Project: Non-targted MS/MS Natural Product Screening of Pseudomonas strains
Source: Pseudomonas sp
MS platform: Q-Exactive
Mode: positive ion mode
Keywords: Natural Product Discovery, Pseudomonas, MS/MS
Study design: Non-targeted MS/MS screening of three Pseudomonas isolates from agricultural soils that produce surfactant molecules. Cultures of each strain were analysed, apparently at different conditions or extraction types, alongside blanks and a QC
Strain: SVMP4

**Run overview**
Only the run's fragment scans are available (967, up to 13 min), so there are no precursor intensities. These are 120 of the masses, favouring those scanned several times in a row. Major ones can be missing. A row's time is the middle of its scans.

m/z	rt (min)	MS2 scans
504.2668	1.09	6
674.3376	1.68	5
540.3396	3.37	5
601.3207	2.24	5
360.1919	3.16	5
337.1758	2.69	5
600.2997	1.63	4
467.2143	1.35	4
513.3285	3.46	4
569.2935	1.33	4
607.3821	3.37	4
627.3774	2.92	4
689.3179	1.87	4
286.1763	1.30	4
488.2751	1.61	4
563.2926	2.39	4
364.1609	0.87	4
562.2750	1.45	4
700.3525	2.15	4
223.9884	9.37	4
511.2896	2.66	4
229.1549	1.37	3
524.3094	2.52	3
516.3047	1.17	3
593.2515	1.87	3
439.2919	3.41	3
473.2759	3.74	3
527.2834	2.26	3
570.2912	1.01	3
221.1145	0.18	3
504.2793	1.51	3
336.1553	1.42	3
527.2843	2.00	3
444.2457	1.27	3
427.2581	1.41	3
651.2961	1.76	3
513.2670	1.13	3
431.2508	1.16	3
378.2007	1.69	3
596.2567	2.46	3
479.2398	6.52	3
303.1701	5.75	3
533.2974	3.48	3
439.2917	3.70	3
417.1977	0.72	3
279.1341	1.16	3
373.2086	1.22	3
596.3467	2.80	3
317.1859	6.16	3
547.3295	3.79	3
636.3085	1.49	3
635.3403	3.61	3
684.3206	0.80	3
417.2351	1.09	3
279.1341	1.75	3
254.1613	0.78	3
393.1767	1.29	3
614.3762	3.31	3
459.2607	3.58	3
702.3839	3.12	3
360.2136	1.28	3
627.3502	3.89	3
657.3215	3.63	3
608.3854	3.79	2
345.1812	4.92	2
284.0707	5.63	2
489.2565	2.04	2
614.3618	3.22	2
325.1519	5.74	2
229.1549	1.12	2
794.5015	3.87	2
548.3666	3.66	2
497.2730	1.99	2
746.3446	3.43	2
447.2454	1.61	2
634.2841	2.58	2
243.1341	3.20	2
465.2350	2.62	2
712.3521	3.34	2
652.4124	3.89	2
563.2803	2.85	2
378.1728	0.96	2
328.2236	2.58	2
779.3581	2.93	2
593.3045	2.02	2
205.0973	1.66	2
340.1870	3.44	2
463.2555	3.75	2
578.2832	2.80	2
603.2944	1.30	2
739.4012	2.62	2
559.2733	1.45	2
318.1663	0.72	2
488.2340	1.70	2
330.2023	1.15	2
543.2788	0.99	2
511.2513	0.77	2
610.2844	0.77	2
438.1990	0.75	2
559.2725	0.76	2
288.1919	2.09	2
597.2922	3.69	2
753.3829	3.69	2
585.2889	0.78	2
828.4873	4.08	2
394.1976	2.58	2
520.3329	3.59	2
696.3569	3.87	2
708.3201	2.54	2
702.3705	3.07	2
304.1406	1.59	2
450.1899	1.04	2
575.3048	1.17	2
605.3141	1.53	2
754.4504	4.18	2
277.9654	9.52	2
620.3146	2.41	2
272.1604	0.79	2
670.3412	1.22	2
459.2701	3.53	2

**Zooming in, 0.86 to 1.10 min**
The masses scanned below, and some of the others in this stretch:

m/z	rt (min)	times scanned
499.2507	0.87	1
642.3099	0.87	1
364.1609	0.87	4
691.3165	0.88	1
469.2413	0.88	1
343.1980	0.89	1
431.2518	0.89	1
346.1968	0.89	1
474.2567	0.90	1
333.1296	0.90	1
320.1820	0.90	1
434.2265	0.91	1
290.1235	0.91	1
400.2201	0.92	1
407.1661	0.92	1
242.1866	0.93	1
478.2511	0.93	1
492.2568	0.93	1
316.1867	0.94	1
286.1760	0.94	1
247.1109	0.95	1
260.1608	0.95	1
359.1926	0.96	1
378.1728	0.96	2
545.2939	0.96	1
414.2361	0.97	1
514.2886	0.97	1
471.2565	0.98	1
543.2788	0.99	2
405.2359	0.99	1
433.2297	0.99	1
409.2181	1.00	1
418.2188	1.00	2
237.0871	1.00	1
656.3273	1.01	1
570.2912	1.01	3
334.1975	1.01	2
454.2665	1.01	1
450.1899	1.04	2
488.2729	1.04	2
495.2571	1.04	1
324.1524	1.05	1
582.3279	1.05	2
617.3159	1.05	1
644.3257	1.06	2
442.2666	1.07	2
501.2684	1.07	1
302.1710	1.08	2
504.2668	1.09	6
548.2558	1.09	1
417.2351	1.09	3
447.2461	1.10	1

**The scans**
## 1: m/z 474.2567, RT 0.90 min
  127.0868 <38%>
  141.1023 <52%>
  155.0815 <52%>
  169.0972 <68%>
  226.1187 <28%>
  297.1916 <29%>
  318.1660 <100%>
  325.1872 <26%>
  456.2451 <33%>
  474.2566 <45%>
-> Formula candidates: C20H36N5O8+ 0.30. Fragments with one fitting formula: 169.0972 C8H13N2O2+, 155.0815 C7H11N2O2+, 141.1023 C7H13N2O+, 127.0868 C6H11N2O+.

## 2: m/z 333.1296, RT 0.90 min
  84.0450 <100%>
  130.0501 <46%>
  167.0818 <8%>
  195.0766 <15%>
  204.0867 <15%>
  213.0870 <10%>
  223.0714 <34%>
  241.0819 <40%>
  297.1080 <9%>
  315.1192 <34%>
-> The ion is C13H21N2O8+. Estimated probability 1.00.
Assigned peaks:
84.0450 = C4H6NO+
130.0501 = C5H8NO3+
167.0818 = C8H11N2O2+
195.0766 = C9H11N2O3+
204.0867 = C8H14NO5+
213.0870 = C9H13N2O4+
223.0714 = C10H11N2O4+
241.0819 = C10H13N2O5+ (loss of C3H8O3)
297.1080 = C13H17N2O6+ (loss of 2 H2O)
315.1192 = C13H19N2O7+ (loss of H2O)

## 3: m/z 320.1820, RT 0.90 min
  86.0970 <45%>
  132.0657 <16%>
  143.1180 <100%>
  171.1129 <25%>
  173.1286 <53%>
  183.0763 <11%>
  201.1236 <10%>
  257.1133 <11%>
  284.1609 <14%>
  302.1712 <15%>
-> Formula candidates: C13H26N3O6+ 0.89. The first would be C13H25N3O6 as [M+H]+. Under C13H26N3O6+: fragments: 302.1712 C13H24N3O5+, 284.1609 C13H22N3O4+, 257.1133 C11H17N2O5+, 201.1236 C9H17N2O3+, 173.1286 C8H17N2O2+, 171.1129 C8H15N2O2+, 143.1180 C7H15N2O+, 132.0657 C5H10NO3+, 86.0970 C5H12N+. Neutral losses: H2O to 302.1712, 2 H2O to 284.1609.

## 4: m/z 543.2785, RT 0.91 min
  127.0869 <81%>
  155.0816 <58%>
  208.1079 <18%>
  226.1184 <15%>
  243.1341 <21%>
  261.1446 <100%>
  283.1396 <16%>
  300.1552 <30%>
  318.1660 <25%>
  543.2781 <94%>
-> Fragments with one fitting formula: 155.0816 C7H11N2O2+, 127.0869 C6H11N2O+.

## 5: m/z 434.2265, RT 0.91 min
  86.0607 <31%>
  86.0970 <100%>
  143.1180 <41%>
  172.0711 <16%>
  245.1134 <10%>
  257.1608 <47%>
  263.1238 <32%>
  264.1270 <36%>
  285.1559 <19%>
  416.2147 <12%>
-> Fragments with one fitting formula: 143.1180 C7H15N2O+, 86.0970 C5H12N+. Commonly read as 86.0970 (leucine or isoleucine immonium), though other structures fit.

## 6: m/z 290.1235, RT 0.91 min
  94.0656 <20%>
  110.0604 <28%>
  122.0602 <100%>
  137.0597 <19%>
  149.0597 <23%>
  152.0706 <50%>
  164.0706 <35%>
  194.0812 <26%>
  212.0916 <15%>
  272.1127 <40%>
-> Ion C12H20NO7+, likely [M+H]+ of C12H19NO7; structure open. Estimated probability 0.90.
Assigned peaks:
94.0656 = C6H8N+
110.0604 = C6H8NO+
122.0602 = C7H8NO+
137.0597 = C8H9O2+
149.0597 = C9H9O2+
152.0706 = C8H10NO2+
164.0706 = C9H10NO2+
194.0812 = C10H12NO3+
212.0916 = C10H14NO4+ (loss of C2H6O3)
272.1127 = C12H18NO6+ (loss of H2O)

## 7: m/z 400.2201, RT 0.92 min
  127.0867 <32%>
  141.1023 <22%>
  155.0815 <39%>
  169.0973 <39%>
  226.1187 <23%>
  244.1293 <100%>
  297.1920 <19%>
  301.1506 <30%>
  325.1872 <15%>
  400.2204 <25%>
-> Ion C17H30N5O6+, likely [M+H]+ of C17H29N5O6; structure open. Estimated probability 1.00.
Chance of each structure for C17H29N5O6 [M+H]+:
0.23 CC(NC(=O)C1CCCN1C(=O)CNC(=O)C(N)C(C)C)C(=O)NCC(=O)O (in silico)
0.77 none of these
Assigned peaks:
127.0867 = C6H11N2O+
141.1023 = C7H13N2O+
155.0815 = C7H11N2O2+
169.0973 = C8H13N2O2+
226.1187 = C10H16N3O3+
244.1293 = C10H18N3O4+
297.1920 = C14H25N4O3+
301.1506 = C12H21N4O5+ (loss of C5H9NO)
325.1872 = C15H25N4O4+ (loss of C2H5NO2)
400.2204 = precursor

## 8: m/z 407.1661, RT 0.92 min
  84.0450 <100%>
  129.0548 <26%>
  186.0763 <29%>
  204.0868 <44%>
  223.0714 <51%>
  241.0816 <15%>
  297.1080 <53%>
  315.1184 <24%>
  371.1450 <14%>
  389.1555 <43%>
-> Ion C16H27N2O10+, likely [M+H]+ of C16H26N2O10; structure open. Estimated probability 0.73. Likely class: Carboxylic acids and derivatives.
Assigned peaks:
84.0450 = C4H6NO+
129.0548 = C6H9O3+
186.0763 = C8H12NO4+
204.0868 = C8H14NO5+
223.0714 = C10H11N2O4+
241.0816 = C10H13N2O5+
297.1080 = C13H17N2O6+
315.1184 = C13H19N2O7+ (loss of C3H8O3)
371.1450 = C16H23N2O8+ (loss of 2 H2O)
389.1555 = C16H25N2O9+ (loss of H2O)

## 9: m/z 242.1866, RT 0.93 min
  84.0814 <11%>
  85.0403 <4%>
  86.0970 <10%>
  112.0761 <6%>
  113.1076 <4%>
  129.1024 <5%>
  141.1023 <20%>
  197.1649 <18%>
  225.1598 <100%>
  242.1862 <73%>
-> Ion C12H24N3O2+, likely [M+H]+ of C12H23N3O2; structure open. Estimated probability 0.74.
Chance of each structure for C12H23N3O2 [M+H]+:
0.40 3-(4-aminobutyl)-6-(2-methylpropyl)piperazine-2,5-dione, CC(C)CC1NC(=O)C(CCCCN)NC1=O
0.10 3-(4-aminobutyl)-6-[(2S)-butan-2-yl]piperazine-2,5-dione, CCC(C)C1NC(=O)C(CCCCN)NC1=O (in silico)
0.50 none of these
Assigned peaks:
84.0814 = C5H10N+
85.0403 = C3H5N2O+
86.0970 = C5H12N+
112.0761 = C6H10NO+
113.1076 = C6H13N2+
129.1024 = C6H13N2O+
141.1023 = C7H13N2O+
197.1649 = C11H21N2O+ (loss of CH3NO)
225.1598 = C12H21N2O2+ (loss of NH3)
242.1862 = precursor

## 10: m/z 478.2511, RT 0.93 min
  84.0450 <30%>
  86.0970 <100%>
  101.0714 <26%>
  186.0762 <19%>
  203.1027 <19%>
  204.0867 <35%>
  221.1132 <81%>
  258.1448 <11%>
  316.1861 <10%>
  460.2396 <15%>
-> Formula candidates: C19H36N5O9+ 0.46. Fragments with one fitting formula: 101.0714 C4H9N2O+, 86.0970 C5H12N+, 84.0450 C4H6NO+. Commonly read as 86.0970 (leucine or isoleucine immonium), 84.0450 (glutamate or glutamine fragment), though other structures fit.

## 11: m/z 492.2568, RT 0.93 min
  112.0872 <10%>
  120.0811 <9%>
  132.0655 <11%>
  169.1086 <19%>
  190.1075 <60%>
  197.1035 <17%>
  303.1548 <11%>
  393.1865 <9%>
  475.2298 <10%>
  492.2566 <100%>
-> Formula candidates: C22H34N7O6+ 0.37. Neutral losses: NH3 to 475.2298. Fragments with one fitting formula: 169.1086 C7H13N4O+, 132.0655 C5H10NO3+, 120.0811 C8H10N+, 112.0872 C5H10N3+.

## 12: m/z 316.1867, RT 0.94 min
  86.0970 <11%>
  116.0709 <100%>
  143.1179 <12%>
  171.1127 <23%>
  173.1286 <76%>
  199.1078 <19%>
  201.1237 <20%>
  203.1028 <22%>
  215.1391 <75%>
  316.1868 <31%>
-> The ion is C14H26N3O5+. Another ion of the same compound would help confirm this. Estimated probability 0.96.
Assigned peaks:
86.0970 = C5H12N+
116.0709 = C5H10NO2+
143.1179 = C7H15N2O+
171.1127 = C8H15N2O2+
173.1286 = C8H17N2O2+
199.1078 = C9H15N2O3+
201.1237 = C9H17N2O3+
203.1028 = C8H15N2O4+
215.1391 = C10H19N2O3+
316.1868 = precursor

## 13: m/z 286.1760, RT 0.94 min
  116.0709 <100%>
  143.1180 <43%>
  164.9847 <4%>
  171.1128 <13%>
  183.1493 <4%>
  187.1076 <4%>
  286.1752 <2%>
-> Ion C13H24N3O4+, likely [M+H]+ of C13H23N3O4; structure open. Estimated probability 1.00.
Chance of each structure for C13H23N3O4 [M+H]+:
0.14 Gly-Leu-Pro, CC(C)CC(NC(=O)CN)C(=O)N1CCCC1C(=O)O
0.09 Ala-Val-Pro, CC(N)C(=O)NC(C(=O)N1CCCC1C(=O)O)C(C)C
0.06 Gly-Ile-Pro, CCC(C)C(NC(=O)CN)C(=O)N1CCCC1C(=O)O
0.06 CC(C)CC(N)C(=O)NCC(=O)N1CCCC1C(=O)O
0.03 Val-Ala-Pro, CC(NC(=O)C(N)C(C)C)C(=O)N1CCCC1C(=O)O
0.62 none of these
Assigned peaks:
116.0709 = C5H10NO2+
143.1180 = C7H15N2O+
171.1128 = C8H15N2O2+
183.1493 = C10H19N2O+
286.1752 = precursor

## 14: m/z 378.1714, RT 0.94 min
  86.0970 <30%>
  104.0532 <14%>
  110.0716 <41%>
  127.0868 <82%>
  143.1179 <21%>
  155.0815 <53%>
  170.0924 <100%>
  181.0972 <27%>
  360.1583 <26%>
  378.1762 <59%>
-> Fragments with one fitting formula: 170.0924 C7H12N3O2+, 155.0815 C7H11N2O2+, 143.1179 C7H15N2O+, 127.0868 C6H11N2O+, 110.0716 C5H8N3+, 86.0970 C5H12N+. Commonly read as 110.0716 (histidine immonium), 86.0970 (leucine or isoleucine immonium), though other structures fit.

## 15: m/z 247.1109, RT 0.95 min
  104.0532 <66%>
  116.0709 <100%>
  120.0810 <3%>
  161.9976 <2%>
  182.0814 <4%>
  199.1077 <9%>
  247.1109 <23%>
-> Likely Methionylproline, CSCCC(N)C(=O)N1CCCC1C(=O)O or a close isomer (C10H18N2O3S, [M+H]+). Estimated probability 0.77. Likely class: Carboxylic acids and derivatives.
Assigned peaks:
104.0532 = C4H10NS+
116.0709 = C5H10NO2+
199.1077 = C9H15N2O3+ (loss of CH4S)
247.1109 = precursor

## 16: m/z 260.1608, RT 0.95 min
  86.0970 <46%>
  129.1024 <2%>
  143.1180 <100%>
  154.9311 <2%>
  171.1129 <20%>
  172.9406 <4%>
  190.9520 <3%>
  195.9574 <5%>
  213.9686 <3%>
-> Ion C11H22N3O4+, likely [M+H]+ of C11H21N3O4; structure open. Estimated probability 0.97.
Chance of each structure for C11H21N3O4 [M+H]+:
0.22 Gly-Ile-Ala, CCC(C)C(NC(=O)CN)C(=O)NC(C)C(=O)O
0.06 Gly-Leu-Ala, CC(C)CC(NC(=O)CN)C(=O)NC(C)C(=O)O
0.05 Gly-Ala-Ile, CCC(C)C(NC(=O)C(C)NC(=O)CN)C(=O)O
0.67 none of these
Assigned peaks:
86.0970 = C5H12N+
143.1180 = C7H15N2O+
171.1129 = C8H15N2O2+ (loss of C3H7NO2)

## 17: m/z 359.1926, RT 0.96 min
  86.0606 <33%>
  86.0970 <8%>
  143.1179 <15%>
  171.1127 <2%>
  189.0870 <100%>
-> Ion C15H27N4O6+, likely [M+H]+ of C15H26N4O6; structure open. Estimated probability 1.00.
Chance of each structure for C15H26N4O6 [M+H]+:
0.10 CC(C)CC(NC(=O)CN)C(=O)N1CC(O)CC1C(=O)NCC(=O)O (in silico)
0.04 CCC(C)C(NC(=O)CN)C(=O)N1CC(O)CC1C(=O)NCC(=O)O (in silico)
0.86 none of these
Assigned peaks:
86.0606 = C4H8NO+
86.0970 = C5H12N+
143.1179 = C7H15N2O+
189.0870 = C7H13N2O4+

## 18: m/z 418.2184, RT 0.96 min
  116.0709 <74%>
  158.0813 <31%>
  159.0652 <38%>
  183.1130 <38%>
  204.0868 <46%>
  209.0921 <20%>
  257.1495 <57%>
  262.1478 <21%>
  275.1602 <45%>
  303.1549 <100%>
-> Ion C18H32N3O8+, likely [M+H]+ of C18H31N3O8; structure open. Estimated probability 0.99. Likely class: Carboxylic acids and derivatives.
Chance of each structure for C18H31N3O8 [M+H]+:
0.18 CC(C)C(NC(=O)C(N)CCC(=O)OCC(O)CO)C(=O)N1CCCC1C(=O)O (in silico)
0.82 none of these
Assigned peaks:
116.0709 = C5H10NO2+
158.0813 = C7H12NO3+
159.0652 = C7H11O4+
183.1130 = C9H15N2O2+
204.0868 = C8H14NO5+
209.0921 = C10H13N2O3+
257.1495 = C12H21N2O4+
275.1602 = C12H23N2O5+
303.1549 = C13H23N2O6+

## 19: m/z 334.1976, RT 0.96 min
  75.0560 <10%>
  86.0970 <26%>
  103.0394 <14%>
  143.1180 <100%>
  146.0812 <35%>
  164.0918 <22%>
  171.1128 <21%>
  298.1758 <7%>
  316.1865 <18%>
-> Ion C14H28N3O6+, likely [M+H]+ of C14H27N3O6; structure open. Estimated probability 0.98.
Assigned peaks:
75.0560 = C2H7N2O+
86.0970 = C5H12N+
103.0394 = C4H7O3+
143.1180 = C7H15N2O+
146.0812 = C6H12NO3+
164.0918 = C6H14NO4+
171.1128 = C8H15N2O2+
298.1758 = C14H24N3O4+ (loss of 2 H2O)
316.1865 = C14H26N3O5+ (loss of H2O)

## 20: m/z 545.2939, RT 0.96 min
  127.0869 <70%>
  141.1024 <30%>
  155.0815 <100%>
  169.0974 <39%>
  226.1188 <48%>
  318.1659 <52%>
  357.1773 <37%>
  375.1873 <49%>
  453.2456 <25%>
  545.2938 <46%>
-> Best ion formula, uncertain: C23H41N6O9+. Another ion of the same compound would help confirm this. Estimated probability 0.79.
Assigned peaks:
127.0869 = C6H11N2O+
141.1024 = C7H13N2O+
155.0815 = C7H11N2O2+
169.0974 = C8H13N2O2+
226.1188 = C10H16N3O3+
318.1659 = C13H24N3O6+
357.1773 = C15H25N4O6+
375.1873 = C15H27N4O7+
453.2456 = C20H33N6O6+ (loss of C3H8O3)
545.2938 = precursor

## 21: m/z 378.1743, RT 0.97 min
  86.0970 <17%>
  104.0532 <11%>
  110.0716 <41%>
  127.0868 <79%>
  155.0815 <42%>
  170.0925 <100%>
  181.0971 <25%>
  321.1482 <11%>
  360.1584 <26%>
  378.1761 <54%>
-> Fragments with one fitting formula: 170.0925 C7H12N3O2+, 155.0815 C7H11N2O2+, 127.0868 C6H11N2O+, 110.0716 C5H8N3+, 86.0970 C5H12N+. Commonly read as 110.0716 (histidine immonium), 86.0970 (leucine or isoleucine immonium), though other structures fit.

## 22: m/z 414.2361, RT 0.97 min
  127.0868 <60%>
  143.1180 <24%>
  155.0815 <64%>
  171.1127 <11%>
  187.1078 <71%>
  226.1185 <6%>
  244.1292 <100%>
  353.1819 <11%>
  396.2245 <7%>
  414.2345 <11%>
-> Likely CC(N)C(=O)NC(C(=O)NCC(=O)N1CCCC1C(=O)NC(C)C(=O)O)C(C)C or a close isomer (C18H31N5O6, [M+H]+). Estimated probability 0.73.
Assigned peaks:
127.0868 = C6H11N2O+
143.1180 = C7H15N2O+
155.0815 = C7H11N2O2+
171.1127 = C8H15N2O2+
187.1078 = C8H15N2O3+
226.1185 = C10H16N3O3+
244.1292 = C10H18N3O4+
353.1819 = C16H25N4O5+ (loss of C2H7NO)
396.2245 = C18H30N5O5+ (loss of H2O)
414.2345 = precursor

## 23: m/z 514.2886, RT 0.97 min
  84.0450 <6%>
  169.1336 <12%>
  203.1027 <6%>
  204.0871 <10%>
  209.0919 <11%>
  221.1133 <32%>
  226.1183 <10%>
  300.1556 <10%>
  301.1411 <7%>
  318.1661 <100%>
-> Fragments with one fitting formula: 169.1336 C9H17N2O+.

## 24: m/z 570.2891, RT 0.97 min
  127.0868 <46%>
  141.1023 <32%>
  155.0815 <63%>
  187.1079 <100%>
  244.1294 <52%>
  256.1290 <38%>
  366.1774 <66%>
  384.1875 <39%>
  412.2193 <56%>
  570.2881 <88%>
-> Ion C24H40N7O9+, likely [M+H]+ of C24H39N7O9; structure open. Estimated probability 0.96.
Assigned peaks:
127.0868 = C6H11N2O+
141.1023 = C7H13N2O+
155.0815 = C7H11N2O2+
187.1079 = C8H15N2O3+
244.1294 = C10H18N3O4+
256.1290 = C11H18N3O4+
384.1875 = C16H26N5O6+
412.2193 = C18H30N5O6+
570.2881 = precursor

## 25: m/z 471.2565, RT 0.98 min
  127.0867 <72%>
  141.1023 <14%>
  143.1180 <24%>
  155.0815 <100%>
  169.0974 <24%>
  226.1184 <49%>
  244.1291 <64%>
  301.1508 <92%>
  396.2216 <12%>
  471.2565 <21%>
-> Ion C20H35N6O7+, likely [M+H]+ of C20H34N6O7; structure open. Estimated probability 0.94. Likely class: Polypeptides.
Chance of each structure for C20H34N6O7 [M+H]+:
0.11 CC(N)C(=O)NC(C(=O)NCC(=O)N1CCCC1C(=O)NC(C)C(=O)NCC(=O)O)C(C)C (in silico)
0.89 none of these
Assigned peaks:
127.0867 = C6H11N2O+
141.1023 = C7H13N2O+
143.1180 = C7H15N2O+
155.0815 = C7H11N2O2+
169.0974 = C8H13N2O2+
226.1184 = C10H16N3O3+
244.1291 = C10H18N3O4+
301.1508 = C12H21N4O5+
471.2565 = precursor

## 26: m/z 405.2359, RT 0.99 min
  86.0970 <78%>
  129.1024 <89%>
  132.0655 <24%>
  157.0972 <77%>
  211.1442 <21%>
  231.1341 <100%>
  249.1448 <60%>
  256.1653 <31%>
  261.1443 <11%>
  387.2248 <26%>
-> Formula candidates: C20H34N2NaO5+ 0.32. Neutral losses: H2O to 387.2248. Fragments with one fitting formula: 157.0972 C7H13N2O2+, 132.0655 C5H10NO3+, 129.1024 C6H13N2O+, 86.0970 C5H12N+. Commonly read as 86.0970 (leucine or isoleucine immonium), though other structures fit.

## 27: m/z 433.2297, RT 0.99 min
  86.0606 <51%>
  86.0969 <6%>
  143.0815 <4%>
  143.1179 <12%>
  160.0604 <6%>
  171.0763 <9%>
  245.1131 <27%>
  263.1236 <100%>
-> Ion C18H33N4O8+, likely [M+H]+ of C18H32N4O8; structure open. Estimated probability 0.99.
Assigned peaks:
86.0606 = C4H8NO+
86.0969 = C5H12N+
143.0815 = C6H11N2O2+
143.1179 = C7H15N2O+
160.0604 = C6H10NO4+
171.0763 = C7H11N2O3+
245.1131 = C10H17N2O5+
263.1236 = C10H19N2O6+

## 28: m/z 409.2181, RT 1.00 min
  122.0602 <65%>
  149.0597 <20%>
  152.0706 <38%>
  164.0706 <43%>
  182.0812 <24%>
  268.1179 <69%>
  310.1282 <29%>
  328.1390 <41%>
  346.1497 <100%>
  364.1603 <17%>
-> Formula candidates: C17H33N2O9+ 0.58. Under C17H33N2O9+: fragments: 364.1603 C15H26NO9+, 346.1497 C15H24NO8+, 328.1390 C15H22NO7+, 310.1282 C15H20NO6+, 182.0812 C9H12NO3+, 164.0706 C9H10NO2+, 152.0706 C8H10NO2+, 149.0597 C9H9O2+, 122.0602 C7H8NO+. Neutral losses: C2H7N to 364.1603.

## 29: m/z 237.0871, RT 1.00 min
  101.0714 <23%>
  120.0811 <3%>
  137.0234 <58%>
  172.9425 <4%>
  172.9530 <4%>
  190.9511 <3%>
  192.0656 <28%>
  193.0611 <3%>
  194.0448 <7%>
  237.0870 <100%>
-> Tentatively CC1OC(c2cccc(O)c2O)=NC1C(N)=O (C11H12N2O4, [M+H]+). Estimated probability 0.65.
Chance of each structure for C11H12N2O4 [M+H]+:
0.65 CC1OC(c2cccc(O)c2O)=NC1C(N)=O
0.35 none of these
Assigned peaks:
101.0714 = C4H9N2O+
120.0811 = C8H10N+
137.0234 = C7H5O3+
192.0656 = C10H10NO3+ (loss of CH3NO)
193.0611 = C9H9N2O3+ (loss of C2H4O)
194.0448 = C9H8NO4+ (loss of C2H5N)
237.0870 = precursor

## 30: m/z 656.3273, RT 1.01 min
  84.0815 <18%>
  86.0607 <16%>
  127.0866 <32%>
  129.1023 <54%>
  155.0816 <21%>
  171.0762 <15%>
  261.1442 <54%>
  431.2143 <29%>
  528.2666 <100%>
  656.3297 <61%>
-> Fragments with one fitting formula: 171.0762 C7H11N2O3+, 155.0816 C7H11N2O2+, 129.1023 C6H13N2O+, 127.0866 C6H11N2O+, 86.0607 C4H8NO+.

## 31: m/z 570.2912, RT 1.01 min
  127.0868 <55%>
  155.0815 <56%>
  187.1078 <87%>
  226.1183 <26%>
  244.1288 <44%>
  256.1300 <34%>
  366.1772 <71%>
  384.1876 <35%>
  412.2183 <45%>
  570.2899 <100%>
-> Ion C24H40N7O9+, likely [M+H]+ of C24H39N7O9; structure open. Estimated probability 0.96.
Assigned peaks:
127.0868 = C6H11N2O+
155.0815 = C7H11N2O2+
187.1078 = C8H15N2O3+
226.1183 = C10H16N3O3+
244.1288 = C10H18N3O4+
384.1876 = C16H26N5O6+
570.2899 = precursor

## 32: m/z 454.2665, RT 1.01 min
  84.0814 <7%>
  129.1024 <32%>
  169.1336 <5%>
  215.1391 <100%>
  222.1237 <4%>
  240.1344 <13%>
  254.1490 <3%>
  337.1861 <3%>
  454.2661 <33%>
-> Formula candidates: C21H36N5O6+ 0.49. Fragments with one fitting formula: 169.1336 C9H17N2O+, 129.1024 C6H13N2O+.

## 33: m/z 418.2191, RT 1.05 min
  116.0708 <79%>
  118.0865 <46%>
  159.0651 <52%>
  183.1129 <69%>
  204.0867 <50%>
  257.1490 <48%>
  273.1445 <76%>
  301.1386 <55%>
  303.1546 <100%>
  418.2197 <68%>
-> Ion C18H32N3O8+, likely [M+H]+ of C18H31N3O8; structure open. Estimated probability 0.97.
Chance of each structure for C18H31N3O8 [M+H]+:
0.18 CC(C)C(NC(=O)C(N)CCC(=O)OCC(O)CO)C(=O)N1CCCC1C(=O)O (in silico)
0.82 none of these
Assigned peaks:
116.0708 = C5H10NO2+
118.0865 = C5H12NO2+
159.0651 = C7H11O4+
183.1129 = C9H15N2O2+
204.0867 = C8H14NO5+
257.1490 = C12H21N2O4+
273.1445 = C12H21N2O5+
303.1546 = C13H23N2O6+
418.2197 = precursor

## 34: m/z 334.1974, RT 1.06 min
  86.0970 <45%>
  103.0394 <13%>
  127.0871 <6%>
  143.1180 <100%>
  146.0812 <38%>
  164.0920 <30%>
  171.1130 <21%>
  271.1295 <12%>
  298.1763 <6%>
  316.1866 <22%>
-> Ion C14H28N3O6+, likely [M+H]+ of C14H27N3O6; structure open. Estimated probability 0.98.
Assigned peaks:
86.0970 = C5H12N+
103.0394 = C4H7O3+
127.0871 = C6H11N2O+
143.1180 = C7H15N2O+
146.0812 = C6H12NO3+
164.0920 = C6H14NO4+
171.1130 = C8H15N2O2+
271.1295 = C12H19N2O5+
298.1763 = C14H24N3O4+ (loss of 2 H2O)
316.1866 = C14H26N3O5+ (loss of H2O)

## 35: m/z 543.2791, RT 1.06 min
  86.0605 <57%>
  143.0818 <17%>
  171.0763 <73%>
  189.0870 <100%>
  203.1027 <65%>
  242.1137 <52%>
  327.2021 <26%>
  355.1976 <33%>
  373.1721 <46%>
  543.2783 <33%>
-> Fragments with one fitting formula: 171.0763 C7H11N2O3+, 143.0818 C6H11N2O2+, 86.0605 C4H8NO+.

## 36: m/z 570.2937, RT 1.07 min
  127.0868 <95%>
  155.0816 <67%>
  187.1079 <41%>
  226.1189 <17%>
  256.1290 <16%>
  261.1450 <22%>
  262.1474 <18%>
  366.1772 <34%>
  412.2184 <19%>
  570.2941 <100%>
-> Fragments with one fitting formula: 155.0816 C7H11N2O2+, 127.0868 C6H11N2O+.

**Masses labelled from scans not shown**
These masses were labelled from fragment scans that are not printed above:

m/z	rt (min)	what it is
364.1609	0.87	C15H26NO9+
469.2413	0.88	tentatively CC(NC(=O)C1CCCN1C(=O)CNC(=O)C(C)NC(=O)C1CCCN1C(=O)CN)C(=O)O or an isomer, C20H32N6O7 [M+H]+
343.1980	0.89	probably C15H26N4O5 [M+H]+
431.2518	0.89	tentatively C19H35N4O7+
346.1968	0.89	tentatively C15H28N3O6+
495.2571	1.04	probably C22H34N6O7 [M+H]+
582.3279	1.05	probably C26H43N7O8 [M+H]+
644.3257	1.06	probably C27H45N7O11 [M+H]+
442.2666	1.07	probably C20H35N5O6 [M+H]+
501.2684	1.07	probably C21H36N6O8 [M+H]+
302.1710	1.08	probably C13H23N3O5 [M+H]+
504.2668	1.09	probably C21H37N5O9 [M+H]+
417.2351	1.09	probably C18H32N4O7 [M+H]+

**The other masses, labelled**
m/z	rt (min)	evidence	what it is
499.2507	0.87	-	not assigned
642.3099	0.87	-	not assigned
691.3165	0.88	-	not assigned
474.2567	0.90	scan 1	not assigned
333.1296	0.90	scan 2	C13H21N2O8+
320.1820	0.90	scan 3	not assigned
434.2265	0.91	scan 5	not assigned
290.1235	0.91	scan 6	probably C12H19NO7 [M+H]+
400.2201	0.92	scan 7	probably C17H29N5O6 [M+H]+
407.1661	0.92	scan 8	probably C16H26N2O10 [M+H]+
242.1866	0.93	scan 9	probably C12H23N3O2 [M+H]+
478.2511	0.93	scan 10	not assigned
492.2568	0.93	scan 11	not assigned
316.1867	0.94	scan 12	probably C14H26N3O5+
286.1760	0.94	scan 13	probably C13H23N3O4 [M+H]+
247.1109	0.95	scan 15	likely Methionylproline or an isomer, C10H18N2O3S [M+H]+
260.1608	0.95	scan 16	probably C11H21N3O4 [M+H]+
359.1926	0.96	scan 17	probably C15H26N4O6 [M+H]+
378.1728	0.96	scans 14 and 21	not assigned
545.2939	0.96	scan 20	tentatively C23H41N6O9+
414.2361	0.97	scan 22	likely CC(N)C(=O)NC(C(=O)NCC(=O)N1CCCC1C(=O)NC(C)C(=O)O)C(C)C or an isomer, C18H31N5O6 [M+H]+
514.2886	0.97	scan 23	not assigned
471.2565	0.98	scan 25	probably C20H34N6O7 [M+H]+
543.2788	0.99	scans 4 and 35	not assigned
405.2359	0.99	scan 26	not assigned
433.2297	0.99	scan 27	probably C18H32N4O8 [M+H]+
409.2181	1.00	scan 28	not assigned
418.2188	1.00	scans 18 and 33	probably C18H31N3O8 [M+H]+
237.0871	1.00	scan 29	tentatively CC1OC(c2cccc(O)c2O)=NC1C(N)=O, C11H12N2O4 [M+H]+
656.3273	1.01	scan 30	not assigned
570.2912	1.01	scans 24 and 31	probably C24H39N7O9 [M+H]+
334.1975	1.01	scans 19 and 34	probably C14H27N3O6 [M+H]+
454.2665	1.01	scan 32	not assigned
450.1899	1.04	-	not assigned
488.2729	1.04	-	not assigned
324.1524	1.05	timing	probably [M+Na]+ of the molecule that gives 302.1710 (C13H23N3O5)
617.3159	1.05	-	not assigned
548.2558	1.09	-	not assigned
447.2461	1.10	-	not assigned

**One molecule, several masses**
- At 1.08 min, 2 masses probably come from one molecule, C13H23N3O5: 302.1710 [M+H]+ and 324.1524 [M+Na]+.